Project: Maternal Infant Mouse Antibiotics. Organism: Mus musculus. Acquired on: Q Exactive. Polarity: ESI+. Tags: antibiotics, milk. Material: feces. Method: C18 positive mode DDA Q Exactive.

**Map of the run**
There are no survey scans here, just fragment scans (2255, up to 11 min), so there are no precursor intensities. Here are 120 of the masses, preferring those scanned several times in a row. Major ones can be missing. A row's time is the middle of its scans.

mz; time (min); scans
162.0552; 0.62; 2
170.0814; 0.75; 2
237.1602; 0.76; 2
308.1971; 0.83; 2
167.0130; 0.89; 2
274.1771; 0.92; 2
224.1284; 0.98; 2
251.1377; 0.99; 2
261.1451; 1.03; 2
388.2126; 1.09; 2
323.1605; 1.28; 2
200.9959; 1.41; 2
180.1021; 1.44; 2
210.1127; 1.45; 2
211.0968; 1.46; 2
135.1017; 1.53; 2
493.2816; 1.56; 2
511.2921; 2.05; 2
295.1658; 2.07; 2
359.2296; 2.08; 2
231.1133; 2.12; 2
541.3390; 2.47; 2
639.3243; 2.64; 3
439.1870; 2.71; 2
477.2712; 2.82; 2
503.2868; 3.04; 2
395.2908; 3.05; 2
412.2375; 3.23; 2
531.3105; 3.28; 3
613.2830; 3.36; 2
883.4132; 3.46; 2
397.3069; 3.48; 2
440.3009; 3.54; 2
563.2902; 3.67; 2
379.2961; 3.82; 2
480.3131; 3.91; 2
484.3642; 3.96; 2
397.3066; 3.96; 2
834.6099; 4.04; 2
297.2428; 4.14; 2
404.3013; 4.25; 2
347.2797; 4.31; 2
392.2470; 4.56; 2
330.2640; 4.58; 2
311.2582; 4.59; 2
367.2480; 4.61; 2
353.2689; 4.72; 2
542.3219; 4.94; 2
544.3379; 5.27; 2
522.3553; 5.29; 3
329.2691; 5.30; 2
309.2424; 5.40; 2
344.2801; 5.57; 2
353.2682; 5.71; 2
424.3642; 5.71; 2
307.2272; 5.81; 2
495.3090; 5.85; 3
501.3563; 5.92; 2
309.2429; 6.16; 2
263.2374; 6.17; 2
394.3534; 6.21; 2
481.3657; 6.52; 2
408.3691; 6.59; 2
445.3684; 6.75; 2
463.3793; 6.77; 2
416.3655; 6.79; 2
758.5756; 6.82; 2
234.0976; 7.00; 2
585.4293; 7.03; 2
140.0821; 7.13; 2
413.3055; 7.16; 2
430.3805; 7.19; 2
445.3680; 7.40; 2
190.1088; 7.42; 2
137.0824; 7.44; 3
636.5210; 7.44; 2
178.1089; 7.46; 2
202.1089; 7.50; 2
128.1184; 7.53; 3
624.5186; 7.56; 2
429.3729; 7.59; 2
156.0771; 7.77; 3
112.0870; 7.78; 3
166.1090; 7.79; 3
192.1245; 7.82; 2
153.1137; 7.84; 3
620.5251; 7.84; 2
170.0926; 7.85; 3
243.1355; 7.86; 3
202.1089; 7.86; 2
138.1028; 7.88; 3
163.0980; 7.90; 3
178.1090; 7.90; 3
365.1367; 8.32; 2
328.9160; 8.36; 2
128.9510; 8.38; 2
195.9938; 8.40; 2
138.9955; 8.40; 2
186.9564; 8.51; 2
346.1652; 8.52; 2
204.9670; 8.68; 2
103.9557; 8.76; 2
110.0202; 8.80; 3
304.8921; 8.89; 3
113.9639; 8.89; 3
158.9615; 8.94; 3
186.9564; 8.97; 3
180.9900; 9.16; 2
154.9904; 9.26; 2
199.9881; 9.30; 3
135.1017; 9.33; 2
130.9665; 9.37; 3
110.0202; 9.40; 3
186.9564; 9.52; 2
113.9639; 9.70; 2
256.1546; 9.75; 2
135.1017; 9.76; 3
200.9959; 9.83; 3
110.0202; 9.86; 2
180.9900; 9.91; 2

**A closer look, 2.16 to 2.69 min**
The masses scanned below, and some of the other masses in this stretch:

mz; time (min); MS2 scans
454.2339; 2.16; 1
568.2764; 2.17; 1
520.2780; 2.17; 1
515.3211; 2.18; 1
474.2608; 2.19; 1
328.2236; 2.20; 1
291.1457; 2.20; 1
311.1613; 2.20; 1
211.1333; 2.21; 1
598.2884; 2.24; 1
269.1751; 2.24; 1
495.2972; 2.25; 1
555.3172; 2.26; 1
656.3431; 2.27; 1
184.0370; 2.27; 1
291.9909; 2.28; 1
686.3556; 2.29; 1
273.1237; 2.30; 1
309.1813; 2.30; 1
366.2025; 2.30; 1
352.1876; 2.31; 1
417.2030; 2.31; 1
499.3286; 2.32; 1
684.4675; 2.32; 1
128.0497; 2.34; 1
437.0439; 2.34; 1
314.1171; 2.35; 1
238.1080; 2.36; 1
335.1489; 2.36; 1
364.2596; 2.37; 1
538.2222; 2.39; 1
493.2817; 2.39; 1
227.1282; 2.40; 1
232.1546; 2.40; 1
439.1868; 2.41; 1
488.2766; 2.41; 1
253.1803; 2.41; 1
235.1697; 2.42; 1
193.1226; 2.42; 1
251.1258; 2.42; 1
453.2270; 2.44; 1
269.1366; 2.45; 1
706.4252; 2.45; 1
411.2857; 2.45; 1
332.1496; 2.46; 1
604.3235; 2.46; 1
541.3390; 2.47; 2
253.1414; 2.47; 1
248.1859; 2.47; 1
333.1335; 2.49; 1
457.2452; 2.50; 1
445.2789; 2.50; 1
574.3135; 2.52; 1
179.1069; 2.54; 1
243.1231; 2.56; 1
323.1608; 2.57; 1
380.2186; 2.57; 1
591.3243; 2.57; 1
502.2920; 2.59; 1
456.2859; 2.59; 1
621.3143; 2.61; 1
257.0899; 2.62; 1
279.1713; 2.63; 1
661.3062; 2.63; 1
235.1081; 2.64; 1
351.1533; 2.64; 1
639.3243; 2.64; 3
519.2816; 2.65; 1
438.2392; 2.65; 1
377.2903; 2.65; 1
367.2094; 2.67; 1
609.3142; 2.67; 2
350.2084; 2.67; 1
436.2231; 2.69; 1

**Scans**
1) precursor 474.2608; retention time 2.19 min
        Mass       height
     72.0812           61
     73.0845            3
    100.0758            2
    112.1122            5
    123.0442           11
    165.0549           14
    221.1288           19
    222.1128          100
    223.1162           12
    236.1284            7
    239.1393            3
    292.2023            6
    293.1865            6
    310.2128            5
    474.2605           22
[M+H]+ of C25H35N3O6, probably Di-dihydrocaffeoyl spermidine, O=C(CCc1ccc(O)c(O)c1)NCCCCNCCCNC(=O)CCc1ccc(O)c(O)c1. (p = 0.79). Class: Phenols.
Ranked candidates for C25H35N3O6 [M+H]+: Di-dihydrocaffeoyl spermidine, O=C(CCc1ccc(O)c(O)c1)NCCCCNCCCNC(=O)CCc1ccc(O)c(O)c1 0.79 | NCCCCN(CCCNC(=O)CCc1ccc(O)c(O)c1)C(=O)CCc1ccc(O)c(O)c1 0.06 | NCCCNCCCCN(C(=O)CCc1ccc(O)c(O)c1)C(=O)CCc1ccc(O)c(O)c1 0.03 | NCCCN(CCCCNC(=O)CCc1ccc(O)c(O)c1)C(=O)CCc1ccc(O)c(O)c1 0.03 | other 0.09

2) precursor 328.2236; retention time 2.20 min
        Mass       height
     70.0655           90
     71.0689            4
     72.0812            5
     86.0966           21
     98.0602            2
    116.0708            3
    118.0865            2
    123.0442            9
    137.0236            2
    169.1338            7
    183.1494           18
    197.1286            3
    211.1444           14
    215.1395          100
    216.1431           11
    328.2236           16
Likely formula C16H29N3O4 ([M+H]+, ion C16H30N3O4+). (p = 0.99).
Ranked candidates for C16H29N3O4 [M+H]+: Ile-Pro-Val, CCC(C)C(N)C(=O)N1CCCC1C(=O)NC(C(=O)O)C(C)C 0.28 | Leu-Pro-Val, CC(C)CC(N)C(=O)N1CCCC1C(=O)NC(C(=O)O)C(C)C 0.10 | CCC(C)C(NC(=O)C1CCCN1C(=O)C(N)C(C)C)C(=O)O 0.03 | other 0.59

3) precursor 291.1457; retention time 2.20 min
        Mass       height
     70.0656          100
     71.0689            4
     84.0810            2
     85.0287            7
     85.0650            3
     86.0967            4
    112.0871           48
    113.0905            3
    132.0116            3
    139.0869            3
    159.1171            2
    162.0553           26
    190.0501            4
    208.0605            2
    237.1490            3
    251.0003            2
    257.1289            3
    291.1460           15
Best ion formula, uncertain: C14H19N4O3+. This spectrum alone may not be enough to confirm it. (p = 0.65).
Ranked candidates for C14H18N4O3 [M+H]+: N=C(N)NCC(O)CC(=O)NC(=O)C=Cc1ccccc1 (in silico) 0.13 | other 0.87

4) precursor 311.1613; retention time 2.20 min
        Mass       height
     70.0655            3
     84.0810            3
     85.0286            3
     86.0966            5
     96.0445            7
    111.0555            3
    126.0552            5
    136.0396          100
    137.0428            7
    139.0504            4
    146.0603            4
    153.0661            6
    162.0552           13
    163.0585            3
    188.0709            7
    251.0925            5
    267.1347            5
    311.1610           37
Formula candidates: C15H23N2O5+ 0.76. The first would be C15H22N2O5 as [M+H]+. By mass alone: 153.0661 C7H9N2O2+, 96.0445 C5H6NO+, 86.0966 C5H12N+.

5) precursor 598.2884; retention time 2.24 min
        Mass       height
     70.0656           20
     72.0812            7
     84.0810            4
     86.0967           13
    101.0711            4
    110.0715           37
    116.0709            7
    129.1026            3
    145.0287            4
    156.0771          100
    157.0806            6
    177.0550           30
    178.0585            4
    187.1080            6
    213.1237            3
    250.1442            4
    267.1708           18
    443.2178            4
By mass alone: 156.0771 C6H10N3O2+, 116.0709 C5H10NO2+, 110.0715 C5H8N3+, 86.0967 C5H12N+, 70.0656 C4H8N+.

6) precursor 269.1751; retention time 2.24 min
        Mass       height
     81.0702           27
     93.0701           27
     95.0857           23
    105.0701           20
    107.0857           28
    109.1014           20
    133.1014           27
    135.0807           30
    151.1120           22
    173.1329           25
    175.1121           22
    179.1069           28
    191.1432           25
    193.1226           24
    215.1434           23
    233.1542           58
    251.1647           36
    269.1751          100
Neutral losses: H2O to 251.1647, 2 H2O to 233.1542, 3 H2O to 215.1434. By mass alone: 135.0807 C9H11O+, 133.1014 C10H13+, 107.0857 C8H11+, 93.0701 C7H9+, 81.0702 C6H9+.

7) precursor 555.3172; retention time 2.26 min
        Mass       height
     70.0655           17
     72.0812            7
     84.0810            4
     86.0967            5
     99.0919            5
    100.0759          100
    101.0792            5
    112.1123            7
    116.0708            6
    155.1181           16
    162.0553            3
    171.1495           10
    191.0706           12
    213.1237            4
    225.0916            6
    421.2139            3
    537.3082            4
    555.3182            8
Best ion formula, uncertain: C30H43N4O6+. A better scan would help confirm this. (p = 0.59)

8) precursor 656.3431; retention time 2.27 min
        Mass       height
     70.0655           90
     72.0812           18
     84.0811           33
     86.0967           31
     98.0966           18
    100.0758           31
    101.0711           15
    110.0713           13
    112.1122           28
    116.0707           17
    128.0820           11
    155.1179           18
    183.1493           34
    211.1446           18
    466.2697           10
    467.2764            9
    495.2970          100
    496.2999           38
By mass alone: 112.1122 C7H14N+, 100.0758 C5H10NO+, 86.0967 C5H12N+, 84.0811 C5H10N+, 70.0655 C4H8N+.

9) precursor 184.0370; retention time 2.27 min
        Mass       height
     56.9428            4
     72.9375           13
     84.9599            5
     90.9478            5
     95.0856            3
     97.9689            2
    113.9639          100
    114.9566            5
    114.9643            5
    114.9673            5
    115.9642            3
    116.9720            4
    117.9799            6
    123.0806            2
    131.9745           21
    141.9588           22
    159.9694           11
Likely inorganic or metal-containing ion. (p = 0.80)

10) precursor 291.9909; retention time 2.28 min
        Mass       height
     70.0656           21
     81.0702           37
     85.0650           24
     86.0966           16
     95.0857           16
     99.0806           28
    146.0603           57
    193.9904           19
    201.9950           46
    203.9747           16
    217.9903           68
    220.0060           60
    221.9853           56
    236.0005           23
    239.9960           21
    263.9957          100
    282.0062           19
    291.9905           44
Probably not a sample metabolite as such: iron adduct ion, FeC11H10NO5+. (p = 0.69)

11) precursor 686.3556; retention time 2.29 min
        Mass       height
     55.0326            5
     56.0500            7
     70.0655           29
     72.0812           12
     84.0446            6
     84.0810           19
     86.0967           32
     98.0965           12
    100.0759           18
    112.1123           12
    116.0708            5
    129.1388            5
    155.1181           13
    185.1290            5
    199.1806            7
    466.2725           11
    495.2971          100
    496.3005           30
By mass alone: 155.1181 C8H15N2O+, 100.0759 C5H10NO+, 86.0967 C5H12N+, 84.0810 C5H10N+, 70.0655 C4H8N+.

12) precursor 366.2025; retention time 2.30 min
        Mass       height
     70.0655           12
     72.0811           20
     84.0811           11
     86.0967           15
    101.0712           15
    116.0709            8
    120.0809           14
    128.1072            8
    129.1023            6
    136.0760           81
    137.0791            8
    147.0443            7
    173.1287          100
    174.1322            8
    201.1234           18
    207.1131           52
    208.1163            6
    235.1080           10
Fragment formulas: 207.1131 C11H15N2O2+, 201.1234 C9H17N2O3+, 173.1287 C8H17N2O2+, 136.0760 C8H10NO+, 101.0712 C4H9N2O+, 72.0811 C4H10N+. [M+H]+ of C18H27N3O5; a weak lead is Thr-Val-Phe, CC(C)C(NC(=O)C(N)C(C)O)C(=O)NC(Cc1ccccc1)C(=O)O or something close to it. (p = 0.58) Class: Polypeptides.

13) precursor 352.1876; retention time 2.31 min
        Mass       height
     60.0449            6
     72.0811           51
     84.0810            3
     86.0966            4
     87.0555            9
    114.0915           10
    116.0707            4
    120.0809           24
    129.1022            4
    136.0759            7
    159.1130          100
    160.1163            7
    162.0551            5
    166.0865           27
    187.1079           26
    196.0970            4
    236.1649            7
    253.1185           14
Fragment formulas: 159.1130 C7H15N2O2+, 72.0811 C4H10N+. [M+H]+ of C17H25N3O5; a weak lead is Val-Ser-Phe, CC(C)C(N)C(=O)NC(CO)C(=O)NC(Cc1ccccc1)C(=O)O or something close to it. (p = 0.68) Class: Polypeptides.

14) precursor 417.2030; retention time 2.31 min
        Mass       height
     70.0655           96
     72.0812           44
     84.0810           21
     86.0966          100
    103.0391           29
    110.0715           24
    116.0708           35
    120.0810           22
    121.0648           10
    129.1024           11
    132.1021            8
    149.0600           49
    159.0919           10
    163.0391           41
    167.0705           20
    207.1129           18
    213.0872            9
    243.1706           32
Likely formula C22H28N2O6 ([M+H]+, ion C22H29N2O6+). (p = 0.88). Class: Phenols. A better scan would help confirm this.
Ranked candidates for C22H28N2O6 [M+H]+: O=C(CCc1ccc(O)c(O)c1)NCCCCNC(=O)CCc1ccc(O)c(O)c1 (in silico) 0.16 | O=C(CCc1ccc(O)cc1O)NCCCCNC(=O)CCc1ccc(O)cc1O 0.04 | other 0.80

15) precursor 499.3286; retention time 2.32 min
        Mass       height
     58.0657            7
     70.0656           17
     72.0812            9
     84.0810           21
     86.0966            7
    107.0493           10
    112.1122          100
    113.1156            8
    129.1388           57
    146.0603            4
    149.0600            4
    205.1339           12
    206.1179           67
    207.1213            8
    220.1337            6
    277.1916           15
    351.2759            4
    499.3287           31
Fragment formulas: 206.1179 C12H16NO2+, 112.1122 C7H14N+. [M+H]+ of C28H42N4O4; a weak lead is O=C(CCc1ccccc1O)NCCCNCCCCNCCCNC(=O)CCc1ccccc1O or something close to it. (p = 0.51). Class: Phenols.
Ranked candidates for C28H42N4O4 [M+H]+: O=C(CCc1ccccc1O)NCCCNCCCCNCCCNC(=O)CCc1ccccc1O 0.17 | NCCCNCCCCN(CCCNC(=O)CCc1ccc(O)cc1)C(=O)CCc1ccc(O)cc1 (in silico) 0.07 | O=C(CCc1ccc(O)cc1)NCCCNCCCCNCCCNC(=O)CCc1ccc(O)cc1 0.04 | other 0.72

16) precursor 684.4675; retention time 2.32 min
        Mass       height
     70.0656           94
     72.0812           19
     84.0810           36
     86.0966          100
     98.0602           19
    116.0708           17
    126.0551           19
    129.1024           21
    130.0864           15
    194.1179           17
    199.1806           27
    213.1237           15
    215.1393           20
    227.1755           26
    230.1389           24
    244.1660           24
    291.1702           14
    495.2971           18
Likely formula C33H61N7O8 ([M+H]+, ion C33H62N7O8+). (p = 0.86) Class: Polypeptides. A better scan would help confirm this.

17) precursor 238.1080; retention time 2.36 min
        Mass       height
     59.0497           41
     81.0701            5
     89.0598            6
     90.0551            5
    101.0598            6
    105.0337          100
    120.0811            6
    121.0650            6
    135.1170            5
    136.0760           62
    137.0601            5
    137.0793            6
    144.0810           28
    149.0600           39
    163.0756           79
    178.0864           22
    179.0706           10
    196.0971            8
Fragments: 163.0756 C10H11O2+, 136.0760 C8H10NO+, 105.0337 C7H5O+. [M+H]+ of C12H15NO4; a weak lead is methyl (2S)-2-acetamido-3-(4-hydroxyphenyl)propanoate, COC(=O)C(Cc1ccc(O)cc1)NC(C)=O or something close to it. (p = 0.50). Class: Carboxylic acids and derivatives.
Ranked candidates for C12H15NO4 [M+H]+: methyl (2S)-2-acetamido-3-(4-hydroxyphenyl)propanoate, COC(=O)C(Cc1ccc(O)cc1)NC(C)=O 0.41 | 3-(4-hydroxyphenyl)-2-(propanoylamino)propanoic acid, CCC(=O)NC(Cc1ccc(O)cc1)C(=O)O 0.04 | other 0.55

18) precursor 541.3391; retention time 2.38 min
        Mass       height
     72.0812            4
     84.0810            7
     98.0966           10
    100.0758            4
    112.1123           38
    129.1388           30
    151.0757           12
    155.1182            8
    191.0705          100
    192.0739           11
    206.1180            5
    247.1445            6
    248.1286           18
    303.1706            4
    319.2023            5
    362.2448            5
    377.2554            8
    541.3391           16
Likely formula C30H44N4O5 ([M+H]+, ion C30H45N4O5+). (p = 0.90)

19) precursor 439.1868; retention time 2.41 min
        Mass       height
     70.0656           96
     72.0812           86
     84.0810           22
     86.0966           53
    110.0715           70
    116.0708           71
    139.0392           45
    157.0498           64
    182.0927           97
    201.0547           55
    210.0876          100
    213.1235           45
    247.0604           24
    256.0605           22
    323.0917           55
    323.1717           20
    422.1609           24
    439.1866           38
Likely formula C24H26N2O6 ([M+H]+, ion C24H27N2O6+). A better scan would help confirm this. (p = 0.80)

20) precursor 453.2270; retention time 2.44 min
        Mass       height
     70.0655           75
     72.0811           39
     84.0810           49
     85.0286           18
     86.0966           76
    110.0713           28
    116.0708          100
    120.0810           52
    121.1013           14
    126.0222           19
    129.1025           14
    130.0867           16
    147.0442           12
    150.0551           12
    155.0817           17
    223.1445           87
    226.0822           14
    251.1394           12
By mass alone: 120.0810 C8H10N+, 116.0708 C5H10NO2+, 86.0966 C5H12N+, 84.0810 C5H10N+, 70.0655 C4H8N+.

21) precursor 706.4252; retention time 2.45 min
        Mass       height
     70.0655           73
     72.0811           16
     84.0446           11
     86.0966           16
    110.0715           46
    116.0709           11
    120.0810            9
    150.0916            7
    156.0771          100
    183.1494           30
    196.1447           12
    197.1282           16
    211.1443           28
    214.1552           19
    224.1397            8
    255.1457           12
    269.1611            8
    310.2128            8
By mass alone: 156.0771 C6H10N3O2+, 110.0715 C5H8N3+, 86.0966 C5H12N+, 72.0811 C4H10N+, 70.0655 C4H8N+.

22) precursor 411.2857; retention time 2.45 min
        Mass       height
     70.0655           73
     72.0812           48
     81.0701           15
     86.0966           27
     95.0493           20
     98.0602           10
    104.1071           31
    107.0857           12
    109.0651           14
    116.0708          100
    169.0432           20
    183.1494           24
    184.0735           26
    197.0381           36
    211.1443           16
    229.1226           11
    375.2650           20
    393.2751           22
Likely formula C22H38N2O5 ([M+H]+, ion C22H39N2O5+). A better scan would help confirm this. (p = 0.76)

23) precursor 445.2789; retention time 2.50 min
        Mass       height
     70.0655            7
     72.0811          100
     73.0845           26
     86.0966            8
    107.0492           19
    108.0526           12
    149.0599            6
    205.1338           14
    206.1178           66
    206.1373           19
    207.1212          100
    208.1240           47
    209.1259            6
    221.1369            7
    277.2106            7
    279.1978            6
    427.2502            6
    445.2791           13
By mass alone: 107.0492 C7H7O+, 86.0966 C5H12N+, 72.0811 C4H10N+, 70.0655 C4H8N+.

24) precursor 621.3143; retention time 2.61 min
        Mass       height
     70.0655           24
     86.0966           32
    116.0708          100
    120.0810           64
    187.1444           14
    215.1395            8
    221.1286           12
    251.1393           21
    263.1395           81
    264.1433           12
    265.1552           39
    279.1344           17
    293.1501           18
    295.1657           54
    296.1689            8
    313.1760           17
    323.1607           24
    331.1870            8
Likely formula C30H44N4O10 ([M+H]+, ion C30H45N4O10+). (p = 0.88)

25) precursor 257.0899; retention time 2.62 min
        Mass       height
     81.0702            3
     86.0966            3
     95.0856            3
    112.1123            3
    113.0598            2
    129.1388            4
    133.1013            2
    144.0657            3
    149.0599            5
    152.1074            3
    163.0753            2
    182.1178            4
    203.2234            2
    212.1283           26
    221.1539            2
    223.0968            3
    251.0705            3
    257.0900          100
The ion is C12H14N2NaO3+. This ion alone may not settle the call.

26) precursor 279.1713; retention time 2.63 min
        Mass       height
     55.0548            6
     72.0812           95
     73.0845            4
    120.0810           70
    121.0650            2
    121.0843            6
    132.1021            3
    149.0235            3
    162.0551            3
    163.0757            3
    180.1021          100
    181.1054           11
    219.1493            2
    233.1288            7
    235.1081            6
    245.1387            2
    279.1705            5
Fragment formulas: 180.1021 C10H14NO2+, 120.0810 C8H10N+, 72.0812 C4H10N+. [M+H]+ of C15H22N2O3; a weak lead is COC(=O)C(Cc1ccccc1)NC(=O)C(N)C(C)C or something close to it. (p = 0.58) Class: Carboxylic acids and derivatives.

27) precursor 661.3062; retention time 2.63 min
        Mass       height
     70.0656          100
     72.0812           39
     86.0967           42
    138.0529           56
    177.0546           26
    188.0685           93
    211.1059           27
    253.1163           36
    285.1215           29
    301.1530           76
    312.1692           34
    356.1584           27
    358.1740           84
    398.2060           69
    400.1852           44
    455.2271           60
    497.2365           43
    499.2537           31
Likely formula C30H46N4O11 ([M+Na]+, ion C30H46N4NaO11+). (p = 0.87).
Ranked candidates for C30H46N4O11 [M+Na]+: CC(C)CC(NC(=O)C(NCC(=O)C(O)C(O)C(O)CO)C(C)O)C(=O)NC(Cc1ccccc1)C(=O)N1CCCC1C(=O)O (in silico) 0.09 | CC(C)CC(NC(=O)C1CCCN1C(=O)C(NCC(=O)C(O)C(O)C(O)CO)C(C)O)C(=O)NC(Cc1ccccc1)C(=O)O (in silico) 0.07 | other 0.84

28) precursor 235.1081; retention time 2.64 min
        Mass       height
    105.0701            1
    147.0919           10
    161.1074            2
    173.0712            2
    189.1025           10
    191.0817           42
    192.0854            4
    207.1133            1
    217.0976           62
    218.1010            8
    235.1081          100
Assigned ions: 217.0976 C12H13N2O2+, 191.0817 C10H11N2O2+, 189.1025 C11H13N2O+, 147.0919 C9H11N2+. Tentatively 4-(2-hydroxyethyl)-6,7-dimethyl-1H-quinoxaline-2,3-dione, Cc1cc2[nH]c(=O)c(=O)n(CCO)c2cc1C (C12H14N2O3, [M+H]+). (p = 0.55).
Ranked candidates for C12H14N2O3 [M+H]+: 4-(2-hydroxyethyl)-6,7-dimethyl-1H-quinoxaline-2,3-dione, Cc1cc2[nH]c(=O)c(=O)n(CCO)c2cc1C 0.55 | other 0.45

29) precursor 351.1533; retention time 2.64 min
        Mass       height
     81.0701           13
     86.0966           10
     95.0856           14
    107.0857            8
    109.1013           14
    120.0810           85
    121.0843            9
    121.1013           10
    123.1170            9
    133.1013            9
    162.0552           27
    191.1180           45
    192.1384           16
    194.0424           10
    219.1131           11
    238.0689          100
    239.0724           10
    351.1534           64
Likely formula C15H24N2O6 ([M+Na]+, ion C15H24N2NaO6+). This ion alone may not settle the call. (p = 0.81)

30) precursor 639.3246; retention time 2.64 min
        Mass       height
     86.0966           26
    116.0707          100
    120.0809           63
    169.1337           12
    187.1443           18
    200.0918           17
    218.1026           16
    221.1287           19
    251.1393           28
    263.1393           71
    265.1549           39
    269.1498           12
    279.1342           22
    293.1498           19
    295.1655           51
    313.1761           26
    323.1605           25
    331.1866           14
Comes out with scan 27, and the two masses fit one molecule, C30H46N4O11, as [M+Na]+ there and [M+H]+ here. That would make the ion C30H47N4O11+.
Ranked candidates for C30H46N4O11 [M+H]+: CC(C)CC(NC(=O)C(NCC(=O)C(O)C(O)C(O)CO)C(C)O)C(=O)NC(Cc1ccccc1)C(=O)N1CCCC1C(=O)O (in silico) 0.18 | other 0.82

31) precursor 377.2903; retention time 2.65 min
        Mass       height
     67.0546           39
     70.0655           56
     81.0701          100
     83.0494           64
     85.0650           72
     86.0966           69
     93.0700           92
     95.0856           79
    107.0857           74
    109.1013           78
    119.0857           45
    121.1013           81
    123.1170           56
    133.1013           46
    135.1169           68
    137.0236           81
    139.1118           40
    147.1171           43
By mass alone: 109.1013 C8H13+, 107.0857 C8H11+, 95.0856 C7H11+, 93.0700 C7H9+, 81.0701 C6H9+.

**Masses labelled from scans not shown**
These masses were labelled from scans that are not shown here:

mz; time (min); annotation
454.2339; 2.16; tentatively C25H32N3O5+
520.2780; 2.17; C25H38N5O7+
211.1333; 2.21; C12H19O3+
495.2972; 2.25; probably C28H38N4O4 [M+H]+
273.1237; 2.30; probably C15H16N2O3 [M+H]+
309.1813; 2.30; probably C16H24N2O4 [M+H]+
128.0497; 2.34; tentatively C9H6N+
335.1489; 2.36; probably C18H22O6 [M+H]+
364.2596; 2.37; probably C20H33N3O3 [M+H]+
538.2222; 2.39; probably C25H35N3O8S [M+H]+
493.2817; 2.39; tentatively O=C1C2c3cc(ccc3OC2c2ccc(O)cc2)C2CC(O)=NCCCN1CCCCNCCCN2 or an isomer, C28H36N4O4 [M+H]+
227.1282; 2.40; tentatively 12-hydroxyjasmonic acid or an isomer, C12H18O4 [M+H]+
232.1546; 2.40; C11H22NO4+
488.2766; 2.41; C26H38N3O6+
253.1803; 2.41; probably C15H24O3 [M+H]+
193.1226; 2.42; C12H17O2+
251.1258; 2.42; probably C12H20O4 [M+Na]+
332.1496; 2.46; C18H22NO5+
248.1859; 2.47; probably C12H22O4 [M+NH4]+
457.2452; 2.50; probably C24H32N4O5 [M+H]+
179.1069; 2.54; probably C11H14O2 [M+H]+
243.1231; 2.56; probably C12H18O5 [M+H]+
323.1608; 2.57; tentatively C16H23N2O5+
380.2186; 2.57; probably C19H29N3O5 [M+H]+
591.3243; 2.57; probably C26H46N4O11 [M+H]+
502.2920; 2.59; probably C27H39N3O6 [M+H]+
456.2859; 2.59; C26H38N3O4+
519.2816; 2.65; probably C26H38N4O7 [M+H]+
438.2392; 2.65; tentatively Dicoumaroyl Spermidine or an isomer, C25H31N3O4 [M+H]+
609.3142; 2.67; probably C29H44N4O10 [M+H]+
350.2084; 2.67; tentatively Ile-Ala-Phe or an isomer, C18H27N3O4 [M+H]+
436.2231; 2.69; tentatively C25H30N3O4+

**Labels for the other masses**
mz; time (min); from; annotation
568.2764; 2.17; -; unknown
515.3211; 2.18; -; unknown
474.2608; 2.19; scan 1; likely Di-dihydrocaffeoyl spermidine, C25H35N3O6 [M+H]+
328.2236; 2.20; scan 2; probably C16H29N3O4 [M+H]+
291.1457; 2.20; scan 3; tentatively C14H19N4O3+
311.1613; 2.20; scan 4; unknown
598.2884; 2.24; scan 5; unknown
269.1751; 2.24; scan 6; unknown
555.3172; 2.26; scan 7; tentatively C30H43N4O6+
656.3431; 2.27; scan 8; unknown
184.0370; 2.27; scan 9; probably an inorganic or metal-containing ion
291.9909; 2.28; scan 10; probably an iron adduct ion
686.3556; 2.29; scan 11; unknown
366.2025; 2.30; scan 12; tentatively Thr-Val-Phe or an isomer, C18H27N3O5 [M+H]+
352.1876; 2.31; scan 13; tentatively Val-Ser-Phe or an isomer, C17H25N3O5 [M+H]+
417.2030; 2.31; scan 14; probably C22H28N2O6 [M+H]+
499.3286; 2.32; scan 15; tentatively O=C(CCc1ccccc1O)NCCCNCCCCNCCCNC(=O)CCc1ccccc1O or an isomer, C28H42N4O4 [M+H]+
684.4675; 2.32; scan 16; probably C33H61N7O8 [M+H]+
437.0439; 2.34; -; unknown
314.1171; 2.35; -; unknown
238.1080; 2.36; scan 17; tentatively methyl (2S)-2-acetamido-3-(4-hydroxyphenyl)propanoate or an isomer, C12H15NO4 [M+H]+
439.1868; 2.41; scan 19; probably C24H26N2O6 [M+H]+
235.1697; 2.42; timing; probably [M+H-H2O]+ of the molecule that gives 253.1803 (C15H24O3)
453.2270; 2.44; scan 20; unknown
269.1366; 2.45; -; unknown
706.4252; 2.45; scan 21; unknown
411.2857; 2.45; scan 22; probably C22H38N2O5 [M+H]+
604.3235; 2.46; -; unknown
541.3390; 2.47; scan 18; probably C30H44N4O5 [M+H]+
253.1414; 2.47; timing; probably [M+Na]+ of the molecule that gives 248.1859 (C12H22O4)
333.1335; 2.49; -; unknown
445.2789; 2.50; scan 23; unknown
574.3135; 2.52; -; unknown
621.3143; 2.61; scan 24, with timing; probably [M+H-H2O]+ of the molecule that gives 639.3243 (C30H46N4O11)
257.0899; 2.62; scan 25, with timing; probably [M+Na]+ of the molecule that gives 235.1081 (C12H14N2O3)
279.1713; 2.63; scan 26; tentatively COC(=O)C(Cc1ccccc1)NC(=O)C(N)C(C)C or an isomer, C15H22N2O3 [M+H]+
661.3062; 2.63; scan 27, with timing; probably [M+Na]+ of the molecule that gives 639.3243 (C30H46N4O11)
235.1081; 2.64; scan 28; tentatively 4-(2-hydroxyethyl)-6,7-dimethyl-1H-quinoxaline-2,3-dione, C12H14N2O3 [M+H]+
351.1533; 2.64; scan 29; probably C15H24N2O6 [M+Na]+
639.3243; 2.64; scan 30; probably C30H46N4O11 [M+H]+
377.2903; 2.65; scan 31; unknown
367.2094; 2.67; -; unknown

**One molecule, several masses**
- At 2.41 min, 2 masses probably come from one molecule, C15H24O3: 253.1803 [M+H]+ and 235.1697 [M+H-H2O]+.
- At 2.47 min, 2 masses probably come from one molecule, C12H22O4: 248.1859 [M+NH4]+ and 253.1414 [M+Na]+.
- At 2.64 min, 2 masses probably come from one molecule, tentatively 4-(2-hydroxyethyl)-6,7-dimethyl-1H-quinoxaline-2,3-dione (C12H14N2O3): 235.1081 [M+H]+ and 257.0899 [M+Na]+.
- At 2.64 min, 3 masses probably come from one molecule, C30H46N4O11: 639.3243 [M+H]+, 661.3062 [M+Na]+ and 621.3143 [M+H-H2O]+.